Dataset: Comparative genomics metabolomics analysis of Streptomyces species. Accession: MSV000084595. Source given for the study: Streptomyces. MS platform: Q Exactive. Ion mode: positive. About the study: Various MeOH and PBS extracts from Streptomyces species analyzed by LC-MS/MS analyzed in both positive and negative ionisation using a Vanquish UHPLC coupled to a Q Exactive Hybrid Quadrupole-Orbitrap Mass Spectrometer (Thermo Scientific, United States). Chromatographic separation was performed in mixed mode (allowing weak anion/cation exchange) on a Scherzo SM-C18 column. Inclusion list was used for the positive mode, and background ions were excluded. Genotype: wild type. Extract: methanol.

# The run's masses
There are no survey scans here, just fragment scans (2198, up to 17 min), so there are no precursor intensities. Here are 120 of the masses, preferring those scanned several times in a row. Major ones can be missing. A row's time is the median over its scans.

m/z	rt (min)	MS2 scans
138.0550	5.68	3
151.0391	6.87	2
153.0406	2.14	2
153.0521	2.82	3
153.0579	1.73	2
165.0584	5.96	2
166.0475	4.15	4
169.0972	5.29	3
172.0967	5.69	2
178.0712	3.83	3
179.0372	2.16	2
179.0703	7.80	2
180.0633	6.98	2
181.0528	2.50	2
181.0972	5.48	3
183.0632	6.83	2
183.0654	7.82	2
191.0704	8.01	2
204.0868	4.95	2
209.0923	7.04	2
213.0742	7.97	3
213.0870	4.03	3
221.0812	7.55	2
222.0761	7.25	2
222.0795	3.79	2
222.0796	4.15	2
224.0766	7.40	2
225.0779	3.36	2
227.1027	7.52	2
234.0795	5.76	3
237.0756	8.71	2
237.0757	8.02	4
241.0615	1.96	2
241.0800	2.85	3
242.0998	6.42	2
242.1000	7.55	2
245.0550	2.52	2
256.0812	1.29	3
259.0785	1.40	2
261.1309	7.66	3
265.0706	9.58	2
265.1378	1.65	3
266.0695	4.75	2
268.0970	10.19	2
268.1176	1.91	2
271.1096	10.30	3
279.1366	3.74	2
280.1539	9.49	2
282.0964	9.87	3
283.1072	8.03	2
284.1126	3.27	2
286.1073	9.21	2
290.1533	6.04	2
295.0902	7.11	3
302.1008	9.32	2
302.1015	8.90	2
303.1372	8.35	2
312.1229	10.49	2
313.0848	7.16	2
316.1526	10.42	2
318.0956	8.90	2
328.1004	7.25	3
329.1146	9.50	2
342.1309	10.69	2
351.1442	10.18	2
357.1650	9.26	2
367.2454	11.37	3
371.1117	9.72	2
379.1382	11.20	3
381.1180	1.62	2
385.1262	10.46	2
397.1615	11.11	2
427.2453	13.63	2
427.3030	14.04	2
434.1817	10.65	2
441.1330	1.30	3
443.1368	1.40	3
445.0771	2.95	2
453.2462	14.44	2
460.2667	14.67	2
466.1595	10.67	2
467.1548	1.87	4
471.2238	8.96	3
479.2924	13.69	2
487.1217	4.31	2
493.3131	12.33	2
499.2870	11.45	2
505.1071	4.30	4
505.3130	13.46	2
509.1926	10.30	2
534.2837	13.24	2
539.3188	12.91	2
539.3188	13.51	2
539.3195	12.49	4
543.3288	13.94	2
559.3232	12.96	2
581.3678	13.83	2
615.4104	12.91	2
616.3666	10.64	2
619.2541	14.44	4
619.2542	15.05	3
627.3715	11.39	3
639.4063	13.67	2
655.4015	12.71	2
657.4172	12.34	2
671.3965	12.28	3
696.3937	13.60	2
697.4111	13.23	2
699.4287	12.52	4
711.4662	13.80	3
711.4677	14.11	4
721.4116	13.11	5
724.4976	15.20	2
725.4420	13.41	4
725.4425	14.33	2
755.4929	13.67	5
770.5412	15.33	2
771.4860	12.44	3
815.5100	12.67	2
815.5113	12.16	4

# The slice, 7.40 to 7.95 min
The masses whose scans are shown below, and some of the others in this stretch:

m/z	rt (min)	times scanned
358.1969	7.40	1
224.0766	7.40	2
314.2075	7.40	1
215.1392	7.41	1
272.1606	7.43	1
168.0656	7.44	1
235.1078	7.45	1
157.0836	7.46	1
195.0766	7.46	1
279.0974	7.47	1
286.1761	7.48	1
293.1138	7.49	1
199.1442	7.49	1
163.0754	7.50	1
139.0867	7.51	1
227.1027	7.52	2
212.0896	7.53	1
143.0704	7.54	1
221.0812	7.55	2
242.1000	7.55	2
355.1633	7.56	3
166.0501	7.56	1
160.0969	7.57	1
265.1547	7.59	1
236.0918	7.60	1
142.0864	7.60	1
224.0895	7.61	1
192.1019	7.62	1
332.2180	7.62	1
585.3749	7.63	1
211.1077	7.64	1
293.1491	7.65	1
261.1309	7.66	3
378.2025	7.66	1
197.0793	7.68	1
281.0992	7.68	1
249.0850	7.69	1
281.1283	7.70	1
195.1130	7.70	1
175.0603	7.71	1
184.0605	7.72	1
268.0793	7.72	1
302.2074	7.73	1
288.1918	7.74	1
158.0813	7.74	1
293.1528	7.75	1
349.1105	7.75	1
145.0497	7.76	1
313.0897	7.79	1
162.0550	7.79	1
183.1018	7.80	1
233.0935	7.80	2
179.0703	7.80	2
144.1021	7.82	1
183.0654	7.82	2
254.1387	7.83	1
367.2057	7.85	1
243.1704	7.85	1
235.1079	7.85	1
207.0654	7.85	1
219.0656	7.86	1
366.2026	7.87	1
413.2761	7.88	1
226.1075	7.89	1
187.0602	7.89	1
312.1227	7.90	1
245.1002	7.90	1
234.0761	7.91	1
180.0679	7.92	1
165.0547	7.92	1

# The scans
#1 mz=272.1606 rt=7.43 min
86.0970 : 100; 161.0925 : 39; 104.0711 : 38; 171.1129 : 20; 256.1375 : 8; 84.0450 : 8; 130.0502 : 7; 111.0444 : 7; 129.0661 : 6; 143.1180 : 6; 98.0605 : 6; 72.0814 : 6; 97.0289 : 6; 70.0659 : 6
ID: Tentative composition C12H22N3O4+.
Fragment ions:
  70.0659 C4H8N+
  72.0814 C4H10N+
  84.0450 C4H6NO+
  86.0970 C5H12N+
  97.0289 C5H5O2+
  98.0605 C5H8NO+
  104.0711 C4H10NO2+
  111.0444 C6H7O2+
  129.0661 C5H9N2O2+
  130.0502 C5H8NO3+
  143.1180 C7H15N2O+
  161.0925 C6H13N2O3+
  171.1129 C8H15N2O2+

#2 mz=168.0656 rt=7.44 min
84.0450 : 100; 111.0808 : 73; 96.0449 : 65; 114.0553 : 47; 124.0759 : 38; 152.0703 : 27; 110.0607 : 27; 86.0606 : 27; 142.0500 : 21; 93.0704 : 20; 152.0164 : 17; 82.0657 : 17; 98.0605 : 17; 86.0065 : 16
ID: Tentative composition C8H10NO3+.
Fragment ions:
  82.0657 C5H8N+ loss of C3H2O3
  84.0450 C4H6NO+ loss of C4H4O2
  86.0606 C4H8NO+ loss of C4H2O2
  93.0704 C7H9+ loss of CHNO3
  96.0449 C5H6NO+ loss of C3H4O2
  98.0605 C5H8NO+ loss of C3H2O2
  110.0607 C6H8NO+ loss of C2H2O2
  114.0553 C5H8NO2+ loss of C3H2O
  124.0759 C7H10NO+ loss of CO2
  142.0500 C6H8NO3+ loss of C2H2

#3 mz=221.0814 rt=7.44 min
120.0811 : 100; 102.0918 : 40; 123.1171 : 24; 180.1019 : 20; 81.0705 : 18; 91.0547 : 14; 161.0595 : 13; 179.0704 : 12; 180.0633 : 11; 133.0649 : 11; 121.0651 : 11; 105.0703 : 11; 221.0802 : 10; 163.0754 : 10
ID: Mass differences fit C2H2O to 179.0704. Small ions: 121.0651 C8H9O+, 105.0703 C8H9+, 102.0918 C5H12NO+, 91.0547 C7H7+, 81.0705 C6H9+.

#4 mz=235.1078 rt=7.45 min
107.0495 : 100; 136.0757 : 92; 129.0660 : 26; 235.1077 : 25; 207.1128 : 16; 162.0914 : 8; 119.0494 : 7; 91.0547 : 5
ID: Tentatively cyclo(L-Tyr-Ala), CC1NC(=O)C(Cc2ccc(O)cc2)NC1=O or a related isomer (C12H14N2O3, [M+H]+).
Fragment ions:
  91.0547 C7H7+
  107.0495 C7H7O+
  119.0494 C8H7O+
  129.0660 C5H9N2O2+
  136.0757 C8H10NO+ loss of C4H5NO2
  162.0914 C10H12NO+ loss of C2H3NO2
  207.1128 C11H15N2O2+ loss of CO
  235.1077 C12H15N2O3+ precursor

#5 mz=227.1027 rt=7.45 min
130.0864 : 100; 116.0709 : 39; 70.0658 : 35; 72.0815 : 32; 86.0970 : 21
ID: C10H15N2O4+; most likely C10H14N2O4 as [M+H]+. No structure assigned.
Fragment ions:
  70.0658 C4H8N+
  72.0815 C4H10N+
  86.0970 C5H12N+
  116.0709 C5H10NO2+
  130.0864 C6H12NO2+ loss of C4H3NO2

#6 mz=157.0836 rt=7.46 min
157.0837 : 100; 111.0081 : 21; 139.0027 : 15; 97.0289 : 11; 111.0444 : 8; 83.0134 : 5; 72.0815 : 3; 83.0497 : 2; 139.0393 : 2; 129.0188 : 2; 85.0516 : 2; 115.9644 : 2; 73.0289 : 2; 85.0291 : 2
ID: Tentative composition C4H9N6O+. Another ion of the same compound would help confirm this.

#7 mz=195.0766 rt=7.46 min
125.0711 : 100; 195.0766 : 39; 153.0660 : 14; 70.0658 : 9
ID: Composition C9H11N2O3+; not identified further.
Fragment ions:
  70.0658 C4H8N+
  125.0711 C6H9N2O+ loss of C3H2O2
  153.0660 C7H9N2O2+ loss of C2H2O
  195.0766 C9H11N2O3+ precursor

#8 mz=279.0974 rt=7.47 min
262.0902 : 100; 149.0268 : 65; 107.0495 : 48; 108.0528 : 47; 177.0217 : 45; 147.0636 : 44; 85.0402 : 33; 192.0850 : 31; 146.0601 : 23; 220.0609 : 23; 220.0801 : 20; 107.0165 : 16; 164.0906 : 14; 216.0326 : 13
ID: Probably not a sample metabolite as such: calcium adduct ion, CaC13H21NOS+.

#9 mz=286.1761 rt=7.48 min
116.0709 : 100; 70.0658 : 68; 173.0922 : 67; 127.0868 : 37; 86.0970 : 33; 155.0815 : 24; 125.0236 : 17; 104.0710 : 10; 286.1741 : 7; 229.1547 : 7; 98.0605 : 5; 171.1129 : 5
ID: C13H24N3O4+; most likely C13H23N3O4 as [M+H]+. No structure assigned.
Possible structures for C13H23N3O4 [M+H]+ (probability):
  Gly-Pro-Ile, CCC(C)C(NC(=O)C1CCCN1C(=O)CN)C(=O)O, p=0.14
  Gly-Pro-Leu, CC(C)CC(NC(=O)C1CCCN1C(=O)CN)C(=O)O, p=0.10
  something else, p=0.76
Fragment ions:
  70.0658 C4H8N+
  86.0970 C5H12N+
  98.0605 C5H8NO+
  104.0710 C4H10NO2+
  116.0709 C5H10NO2+
  125.0236 C6H5O3+
  127.0868 C6H11N2O+
  155.0815 C7H11N2O2+
  171.1129 C8H15N2O2+
  173.0922 C7H13N2O3+
  229.1547 C11H21N2O3+ loss of C2H3NO
  286.1741 C13H24N3O4+ precursor

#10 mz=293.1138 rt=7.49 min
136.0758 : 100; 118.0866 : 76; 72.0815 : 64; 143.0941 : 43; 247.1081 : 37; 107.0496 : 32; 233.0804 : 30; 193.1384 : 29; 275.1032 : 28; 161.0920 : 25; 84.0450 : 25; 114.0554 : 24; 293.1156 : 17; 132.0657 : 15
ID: Tentative composition C14H17N2O5+.
Fragment ions:
  72.0815 C4H10N+
  84.0450 C4H6NO+
  107.0496 C7H7O+
  114.0554 C5H8NO2+
  118.0866 C5H12NO2+
  132.0657 C5H10NO3+
  136.0758 C8H10NO+
  161.0920 C6H13N2O3+
  247.1081 C13H15N2O3+ loss of CH2O2
  275.1032 C14H15N2O4+ loss of H2O
  293.1156 C14H17N2O5+ precursor

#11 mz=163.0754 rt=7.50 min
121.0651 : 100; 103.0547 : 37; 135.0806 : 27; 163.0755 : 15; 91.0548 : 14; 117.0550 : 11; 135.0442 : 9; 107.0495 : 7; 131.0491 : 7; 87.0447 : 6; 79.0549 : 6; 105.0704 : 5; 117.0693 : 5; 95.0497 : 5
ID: Composition C10H11O2+; not identified further.
Fragment ions:
  79.0549 C6H7+ loss of C4H4O2
  87.0447 C4H7O2+ loss of C6H4
  91.0548 C7H7+ loss of C3H4O2
  95.0497 C6H7O+ loss of C4H4O
  103.0547 C8H7+ loss of C2H4O2
  105.0704 C8H9+ loss of C2H2O2
  107.0495 C7H7O+ loss of C3H4O
  117.0693 C9H9+ loss of CH2O2
  121.0651 C8H9O+ loss of C2H2O
  131.0491 C9H7O+ loss of CH4O
  135.0442 C8H7O2+ loss of C2H4
  135.0806 C9H11O+ loss of CO
  163.0755 C10H11O2+ precursor

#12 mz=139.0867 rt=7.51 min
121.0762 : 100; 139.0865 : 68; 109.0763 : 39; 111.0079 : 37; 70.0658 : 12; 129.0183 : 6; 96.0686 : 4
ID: C7H11N2O+; most likely C7H10N2O as [M+H]+. No structure assigned.
Possible structures for C7H10N2O [M+H]+ (probability):
  2-(3-methylpyrazin-2-yl)ethanol, Cc1nccnc1CCO, p=0.30
  2-(6-methylpyrazin-2-yl)ethanol, Cc1cncc(CCO)n1, p=0.21
  2-(5-methylpyrazin-2-yl)ethanol, Cc1cnc(CCO)cn1, p=0.05
  3-(2-methyl-1H-imidazol-5-yl)prop-2-en-1-ol, Cc1ncc(C=CCO)[nH]1, p=0.03
  something else, p=0.41
Fragment ions:
  70.0658 C4H8N+ loss of C3H3NO
  109.0763 C6H9N2+ loss of CH2O
  121.0762 C7H9N2+ loss of H2O
  139.0865 C7H11N2O+ precursor

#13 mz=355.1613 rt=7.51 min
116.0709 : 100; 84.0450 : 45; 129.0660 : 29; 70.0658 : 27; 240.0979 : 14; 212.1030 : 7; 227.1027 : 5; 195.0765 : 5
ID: C15H23N4O6+; most likely C15H22N4O6 as [M+H]+. No structure assigned.
Possible structures for C15H22N4O6 [M+H]+ (probability):
  NC(=O)CCC(NC(=O)C1CCC(=O)N1)C(=O)N1CCCC1C(=O)O (in silico), p=0.22
  something else, p=0.78
Fragment ions:
  70.0658 C4H8N+
  84.0450 C4H6NO+
  116.0709 C5H10NO2+
  129.0660 C5H9N2O2+
  195.0765 C9H11N2O3+
  212.1030 C9H14N3O3+
  227.1027 C10H15N2O4+
  240.0979 C10H14N3O4+

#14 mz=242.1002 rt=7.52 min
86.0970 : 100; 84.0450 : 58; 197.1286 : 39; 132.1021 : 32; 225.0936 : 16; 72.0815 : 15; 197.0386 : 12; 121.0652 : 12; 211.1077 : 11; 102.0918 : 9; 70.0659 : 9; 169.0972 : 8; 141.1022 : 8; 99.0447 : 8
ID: [M+Na]+ of C9H17NO5, probably pantothenic acid, CC(C)(CO)C(O)C(=O)NCCC(=O)O. Another ion of the same compound would help confirm this.
Fragment ions:
  70.0659 C4H8N+
  72.0815 C4H10N+
  84.0450 C4H6NO+
  86.0970 C5H12N+
  99.0447 C5H7O2+
  102.0918 C5H12NO+
  121.0652 C8H9O+
  132.1021 C6H14NO2+

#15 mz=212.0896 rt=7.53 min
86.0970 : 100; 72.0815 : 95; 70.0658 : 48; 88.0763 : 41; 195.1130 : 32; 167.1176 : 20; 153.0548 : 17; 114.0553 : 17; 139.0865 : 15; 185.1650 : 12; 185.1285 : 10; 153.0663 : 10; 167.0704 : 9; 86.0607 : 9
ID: Small ions: 153.0663 C7H9N2O2+, 139.0865 C7H11N2O+, 114.0553 C5H8NO2+, 88.0763 C4H10NO+, 86.0970 C5H12N+, 86.0607 C4H8NO+, 72.0815 C4H10N+, 70.0658 C4H8N+. Often a marker: 86.0970 (leucine or isoleucine immonium), 70.0658 (proline immonium); isomers are possible.

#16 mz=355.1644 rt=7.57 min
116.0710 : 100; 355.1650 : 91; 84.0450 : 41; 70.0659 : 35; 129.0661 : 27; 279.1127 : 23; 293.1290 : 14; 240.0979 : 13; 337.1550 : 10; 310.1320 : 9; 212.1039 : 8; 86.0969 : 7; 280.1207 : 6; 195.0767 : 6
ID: Tentative composition C20H23N2O4+. A better scan would help confirm this.
Fragment ions:
  70.0659 C4H8N+
  84.0450 C4H6NO+
  86.0969 C5H12N+
  116.0710 C5H10NO2+
  129.0661 C5H9N2O2+
  195.0767 C9H11N2O3+
  279.1127 C17H15N2O2+ loss of C3H8O2
  293.1290 C18H17N2O2+ loss of C2H6O2
  337.1550 C20H21N2O3+ loss of H2O
  355.1650 C20H23N2O4+ precursor

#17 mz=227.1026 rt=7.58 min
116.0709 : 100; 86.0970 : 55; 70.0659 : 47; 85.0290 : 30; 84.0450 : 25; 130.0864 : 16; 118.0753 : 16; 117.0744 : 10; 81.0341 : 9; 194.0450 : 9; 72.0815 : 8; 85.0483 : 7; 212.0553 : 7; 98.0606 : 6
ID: C10H15N2O4+; most likely C10H14N2O4 as [M+H]+. No structure assigned.
Fragment ions:
  70.0659 C4H8N+
  72.0815 C4H10N+
  81.0341 C5H5O+
  84.0450 C4H6NO+
  85.0290 C4H5O2+
  86.0970 C5H12N+
  98.0606 C5H8NO+
  116.0709 C5H10NO2+
  130.0864 C6H12NO2+ loss of C4H3NO2

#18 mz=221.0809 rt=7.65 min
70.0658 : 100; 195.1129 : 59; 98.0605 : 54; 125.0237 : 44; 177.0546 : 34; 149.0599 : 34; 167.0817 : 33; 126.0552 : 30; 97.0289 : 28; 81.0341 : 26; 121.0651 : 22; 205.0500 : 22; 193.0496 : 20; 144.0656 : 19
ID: Mass differences fit C2H4 to 193.0496. Small ions: 167.0817 C8H11N2O2+, 144.0656 C6H10NO3+, 126.0552 C6H8NO2+, 125.0237 C6H5O3+, 121.0651 C8H9O+, 98.0605 C5H8NO+, 97.0289 C5H5O2+, 81.0341 C5H5O+, 70.0658 C4H8N+. Often a marker: 70.0658 (proline immonium); isomers are possible.

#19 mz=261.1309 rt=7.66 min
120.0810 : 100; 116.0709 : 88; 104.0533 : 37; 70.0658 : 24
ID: Small ions: 120.0810 C8H10N+, 116.0709 C5H10NO2+, 70.0658 C4H8N+. Often a marker: 120.0810 (phenylalanine immonium), 70.0658 (proline immonium); isomers are possible.

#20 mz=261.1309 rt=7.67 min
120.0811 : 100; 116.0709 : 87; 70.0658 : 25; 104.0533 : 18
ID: Small ions: 120.0811 C8H10N+, 116.0709 C5H10NO2+. Often a marker: 120.0811 (phenylalanine immonium); isomers are possible.

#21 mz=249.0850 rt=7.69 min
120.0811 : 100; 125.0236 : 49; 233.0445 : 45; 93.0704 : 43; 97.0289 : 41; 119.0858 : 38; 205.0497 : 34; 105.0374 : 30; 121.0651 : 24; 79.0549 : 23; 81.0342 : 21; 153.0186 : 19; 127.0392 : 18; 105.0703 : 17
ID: Small ions: 127.0392 C6H7O3+, 125.0236 C6H5O3+, 121.0651 C8H9O+, 120.0811 C8H10N+, 97.0289 C5H5O2+, 93.0704 C7H9+, 81.0342 C5H5O+, 79.0549 C6H7+. Often a marker: 120.0811 (phenylalanine immonium); isomers are possible.

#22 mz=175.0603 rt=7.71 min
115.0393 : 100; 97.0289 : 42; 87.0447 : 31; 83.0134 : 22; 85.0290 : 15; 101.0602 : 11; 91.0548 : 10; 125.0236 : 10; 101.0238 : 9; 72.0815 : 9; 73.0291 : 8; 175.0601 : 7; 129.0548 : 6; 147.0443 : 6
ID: Composition C7H11O5+; not identified further.
Fragment ions:
  73.0291 C3H5O2+
  83.0134 C4H3O2+ loss of C3H8O3
  85.0290 C4H5O2+ loss of C3H6O3
  87.0447 C4H7O2+ loss of C3H4O3
  97.0289 C5H5O2+ loss of C2H6O3
  101.0238 C4H5O3+ loss of C3H6O2
  101.0602 C5H9O2+ loss of C2H2O3
  115.0393 C5H7O3+ loss of C2H4O2
  125.0236 C6H5O3+
  129.0548 C6H9O3+ loss of CH2O2
  175.0601 C7H11O5+ precursor

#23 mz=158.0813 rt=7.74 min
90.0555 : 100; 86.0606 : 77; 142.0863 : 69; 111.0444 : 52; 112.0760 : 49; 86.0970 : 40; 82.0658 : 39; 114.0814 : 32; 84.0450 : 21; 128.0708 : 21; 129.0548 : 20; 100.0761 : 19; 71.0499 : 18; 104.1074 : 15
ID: C7H12NO3+; most likely C7H11NO3 as [M+H]+. No structure assigned.
Fragment ions:
  71.0499 C4H7O+ loss of C3H5NO2
  82.0658 C5H8N+ loss of C2H4O3
  84.0450 C4H6NO+ loss of C3H6O2
  86.0606 C4H8NO+ loss of C3H4O2
  86.0970 C5H12N+ loss of C2O3
  90.0555 C3H8NO2+ loss of C4H4O
  100.0761 C5H10NO+ loss of C2H2O2
  111.0444 C6H7O2+ loss of CH5NO
  112.0760 C6H10NO+ loss of CH2O2
  128.0708 C6H10NO2+ loss of CH2O
  129.0548 C6H9O3+ loss of CH3N

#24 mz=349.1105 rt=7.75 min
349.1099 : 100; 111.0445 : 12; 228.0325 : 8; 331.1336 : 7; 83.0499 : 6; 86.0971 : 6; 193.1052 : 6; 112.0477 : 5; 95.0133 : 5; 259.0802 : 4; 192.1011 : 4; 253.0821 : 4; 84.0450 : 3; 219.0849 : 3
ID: Small ions: 111.0445 C6H7O2+, 95.0133 C5H3O2+, 86.0971 C5H12N+, 84.0450 C4H6NO+, 83.0499 C5H7O+. Often a marker: 86.0971 (leucine or isoleucine immonium), 84.0450 (glutamate or glutamine fragment); isomers are possible.

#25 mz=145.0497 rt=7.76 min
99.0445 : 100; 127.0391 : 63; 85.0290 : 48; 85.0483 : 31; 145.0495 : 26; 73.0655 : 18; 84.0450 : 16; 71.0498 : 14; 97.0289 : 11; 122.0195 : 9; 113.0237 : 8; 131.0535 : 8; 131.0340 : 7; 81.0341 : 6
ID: Composition C6H9O4+; not identified further.
Fragment ions:
  71.0498 C4H7O+ loss of C2H2O3
  73.0655 C4H9O+ loss of C2O3
  81.0341 C5H5O+ loss of CH2O2 + H2O
  85.0290 C4H5O2+ loss of C2H4O2
  97.0289 C5H5O2+ loss of CH4O2
  99.0445 C5H7O2+ loss of CH2O2
  113.0237 C5H5O3+ loss of CH4O
  127.0391 C6H7O3+ loss of H2O
  131.0340 C5H7O4+ loss of CH2
  145.0495 C6H9O4+ precursor

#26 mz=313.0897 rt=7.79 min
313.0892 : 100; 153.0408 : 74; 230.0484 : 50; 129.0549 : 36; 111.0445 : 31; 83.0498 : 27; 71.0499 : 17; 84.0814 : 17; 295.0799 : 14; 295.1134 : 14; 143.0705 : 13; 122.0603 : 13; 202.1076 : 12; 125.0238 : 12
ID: Mass differences fit H2O to 295.0799. Small ions: 143.0705 C7H11O3+, 129.0549 C6H9O3+, 125.0238 C6H5O3+, 122.0603 C7H8NO+, 111.0445 C6H7O2+, 84.0814 C5H10N+, 83.0498 C5H7O+, 71.0499 C4H7O+. Often a marker: 84.0814 (lysine or pipecolate immonium); isomers are possible.

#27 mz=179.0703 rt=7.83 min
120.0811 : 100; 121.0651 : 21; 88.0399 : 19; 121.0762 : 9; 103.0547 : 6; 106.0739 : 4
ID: Small ions: 121.0762 C7H9N2+, 121.0651 C8H9O+, 103.0547 C8H7+.

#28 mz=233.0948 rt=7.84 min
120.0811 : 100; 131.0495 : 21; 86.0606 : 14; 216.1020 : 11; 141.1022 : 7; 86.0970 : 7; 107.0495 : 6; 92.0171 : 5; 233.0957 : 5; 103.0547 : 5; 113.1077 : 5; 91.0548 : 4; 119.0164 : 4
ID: Formula candidates: C9H17N2O3S+, score 0.85. The first would be C9H16N2O3S as [M+H]+. If C9H17N2O3S+: peaks explained: 141.1022 C7H13N2O+, 131.0495 C9H7O+, 120.0811 C8H10N+, 119.0164 C4H7O2S+, 113.1077 C6H13N2+, 107.0495 C7H7O+, 103.0547 C8H7+, 92.0171 C2H6NOS+, 91.0548 C7H7+, 86.0970 C5H12N+, 86.0606 C4H8NO+.

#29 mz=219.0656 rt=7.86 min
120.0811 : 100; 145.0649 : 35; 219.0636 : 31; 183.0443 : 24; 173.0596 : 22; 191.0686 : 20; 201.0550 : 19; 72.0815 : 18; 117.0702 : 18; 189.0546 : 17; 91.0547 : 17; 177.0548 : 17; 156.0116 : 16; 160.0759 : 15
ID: Mass differences fit H2O to 201.0550, 2 H2O to 183.0443, CH2O2 to 173.0596, C2H2O3 to 145.0649. Small ions: 117.0702 C9H9+, 91.0547 C7H7+, 72.0815 C4H10N+. Often a marker: 91.0547 (benzyl or tropylium); isomers are possible.

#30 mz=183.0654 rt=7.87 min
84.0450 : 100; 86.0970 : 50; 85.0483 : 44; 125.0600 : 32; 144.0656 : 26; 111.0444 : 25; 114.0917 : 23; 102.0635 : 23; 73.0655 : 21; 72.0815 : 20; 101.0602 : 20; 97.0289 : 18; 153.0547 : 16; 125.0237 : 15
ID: Mass differences fit CH2O to 153.0547. Small ions: 153.0547 C8H9O3+, 125.0600 C7H9O2+, 125.0237 C6H5O3+, 111.0444 C6H7O2+, 101.0602 C5H9O2+, 97.0289 C5H5O2+, 73.0655 C4H9O+.

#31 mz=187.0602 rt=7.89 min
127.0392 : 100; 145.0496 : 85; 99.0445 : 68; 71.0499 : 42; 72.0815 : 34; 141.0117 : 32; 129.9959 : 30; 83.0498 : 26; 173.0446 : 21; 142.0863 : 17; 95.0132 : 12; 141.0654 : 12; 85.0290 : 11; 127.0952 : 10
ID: C8H11O5+; most likely C8H10O5 as [M+H]+. No structure assigned.
Fragment ions:
  71.0499 C4H7O+
  83.0498 C5H7O+
  85.0290 C4H5O2+
  95.0132 C5H3O2+ loss of C3H8O3
  99.0445 C5H7O2+ loss of C3H4O3
  127.0392 C6H7O3+ loss of C2H4O2
  145.0496 C6H9O4+ loss of C2H2O
  173.0446 C7H9O5+ loss of CH2

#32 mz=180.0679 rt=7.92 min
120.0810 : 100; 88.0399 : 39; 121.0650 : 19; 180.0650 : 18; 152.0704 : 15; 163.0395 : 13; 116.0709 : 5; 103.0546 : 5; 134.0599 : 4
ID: Small ions: 116.0709 C5H10NO2+, 88.0399 C3H6NO2+.

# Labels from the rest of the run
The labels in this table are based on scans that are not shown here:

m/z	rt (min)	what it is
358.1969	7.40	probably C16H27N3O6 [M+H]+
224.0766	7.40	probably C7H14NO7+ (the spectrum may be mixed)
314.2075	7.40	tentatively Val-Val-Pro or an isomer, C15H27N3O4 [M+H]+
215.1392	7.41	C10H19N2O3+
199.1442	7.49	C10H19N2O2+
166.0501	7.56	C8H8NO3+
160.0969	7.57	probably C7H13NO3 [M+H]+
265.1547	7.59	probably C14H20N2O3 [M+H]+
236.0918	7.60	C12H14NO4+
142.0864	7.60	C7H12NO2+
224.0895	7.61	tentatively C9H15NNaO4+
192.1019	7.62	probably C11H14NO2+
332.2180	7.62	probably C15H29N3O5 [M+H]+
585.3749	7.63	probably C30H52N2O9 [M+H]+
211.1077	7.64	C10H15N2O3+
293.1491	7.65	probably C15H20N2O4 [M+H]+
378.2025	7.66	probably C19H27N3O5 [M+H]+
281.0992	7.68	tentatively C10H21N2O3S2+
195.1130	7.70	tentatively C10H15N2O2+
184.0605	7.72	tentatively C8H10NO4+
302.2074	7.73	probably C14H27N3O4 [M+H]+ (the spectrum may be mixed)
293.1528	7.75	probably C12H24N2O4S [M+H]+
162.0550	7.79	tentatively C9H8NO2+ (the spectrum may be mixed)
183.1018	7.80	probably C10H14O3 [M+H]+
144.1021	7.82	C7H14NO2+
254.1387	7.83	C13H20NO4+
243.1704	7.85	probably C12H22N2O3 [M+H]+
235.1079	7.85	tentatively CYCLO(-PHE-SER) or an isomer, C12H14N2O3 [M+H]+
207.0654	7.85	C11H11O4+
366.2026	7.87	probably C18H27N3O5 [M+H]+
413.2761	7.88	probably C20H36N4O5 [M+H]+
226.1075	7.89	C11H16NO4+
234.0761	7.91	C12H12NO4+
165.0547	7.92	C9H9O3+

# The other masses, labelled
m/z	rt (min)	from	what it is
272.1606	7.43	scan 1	tentatively C12H22N3O4+
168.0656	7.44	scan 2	tentatively C8H10NO3+
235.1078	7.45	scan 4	tentatively cyclo(L-Tyr-Ala) or an isomer, C12H14N2O3 [M+H]+
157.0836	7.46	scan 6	tentatively C4H9N6O+
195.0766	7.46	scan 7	C9H11N2O3+
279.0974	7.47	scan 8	probably a calcium adduct ion
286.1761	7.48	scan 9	probably C13H23N3O4 [M+H]+
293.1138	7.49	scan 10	tentatively C14H17N2O5+
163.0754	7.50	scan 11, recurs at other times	C10H11O2+ (perhaps background, or a peak's tail)
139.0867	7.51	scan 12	probably C7H10N2O [M+H]+
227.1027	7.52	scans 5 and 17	probably C10H14N2O4 [M+H]+
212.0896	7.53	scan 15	unknown
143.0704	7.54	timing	probably [M+H-NH3]+ of the molecule that gives 160.0969 (C7H13NO3)
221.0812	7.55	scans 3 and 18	unknown
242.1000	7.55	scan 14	likely pantothenic acid, C9H17NO5 [M+Na]+
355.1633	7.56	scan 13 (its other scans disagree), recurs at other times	probably C15H22N4O6 [M+H]+ (perhaps background, or a peak's tail)
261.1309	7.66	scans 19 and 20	unknown
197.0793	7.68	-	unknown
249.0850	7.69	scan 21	unknown
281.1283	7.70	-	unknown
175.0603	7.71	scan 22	C7H11O5+
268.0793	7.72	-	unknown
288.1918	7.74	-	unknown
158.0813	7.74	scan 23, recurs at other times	probably C7H11NO3 [M+H]+ (perhaps background, or a peak's tail)
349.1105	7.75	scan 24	unknown
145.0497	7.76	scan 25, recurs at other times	C6H9O4+ (perhaps background, or a peak's tail)
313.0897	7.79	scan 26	unknown
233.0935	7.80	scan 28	unknown
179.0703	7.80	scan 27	unknown
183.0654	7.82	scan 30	unknown
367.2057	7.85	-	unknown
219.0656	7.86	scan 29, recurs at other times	unknown (perhaps background, or a peak's tail)
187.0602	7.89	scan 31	probably C8H10O5 [M+H]+
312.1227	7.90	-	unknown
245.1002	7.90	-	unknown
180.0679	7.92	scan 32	unknown

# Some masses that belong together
- At 7.57 min, 2 masses probably come from one molecule, C7H13NO3: 160.0969 [M+H]+ and 143.0704 [M+H-NH3]+.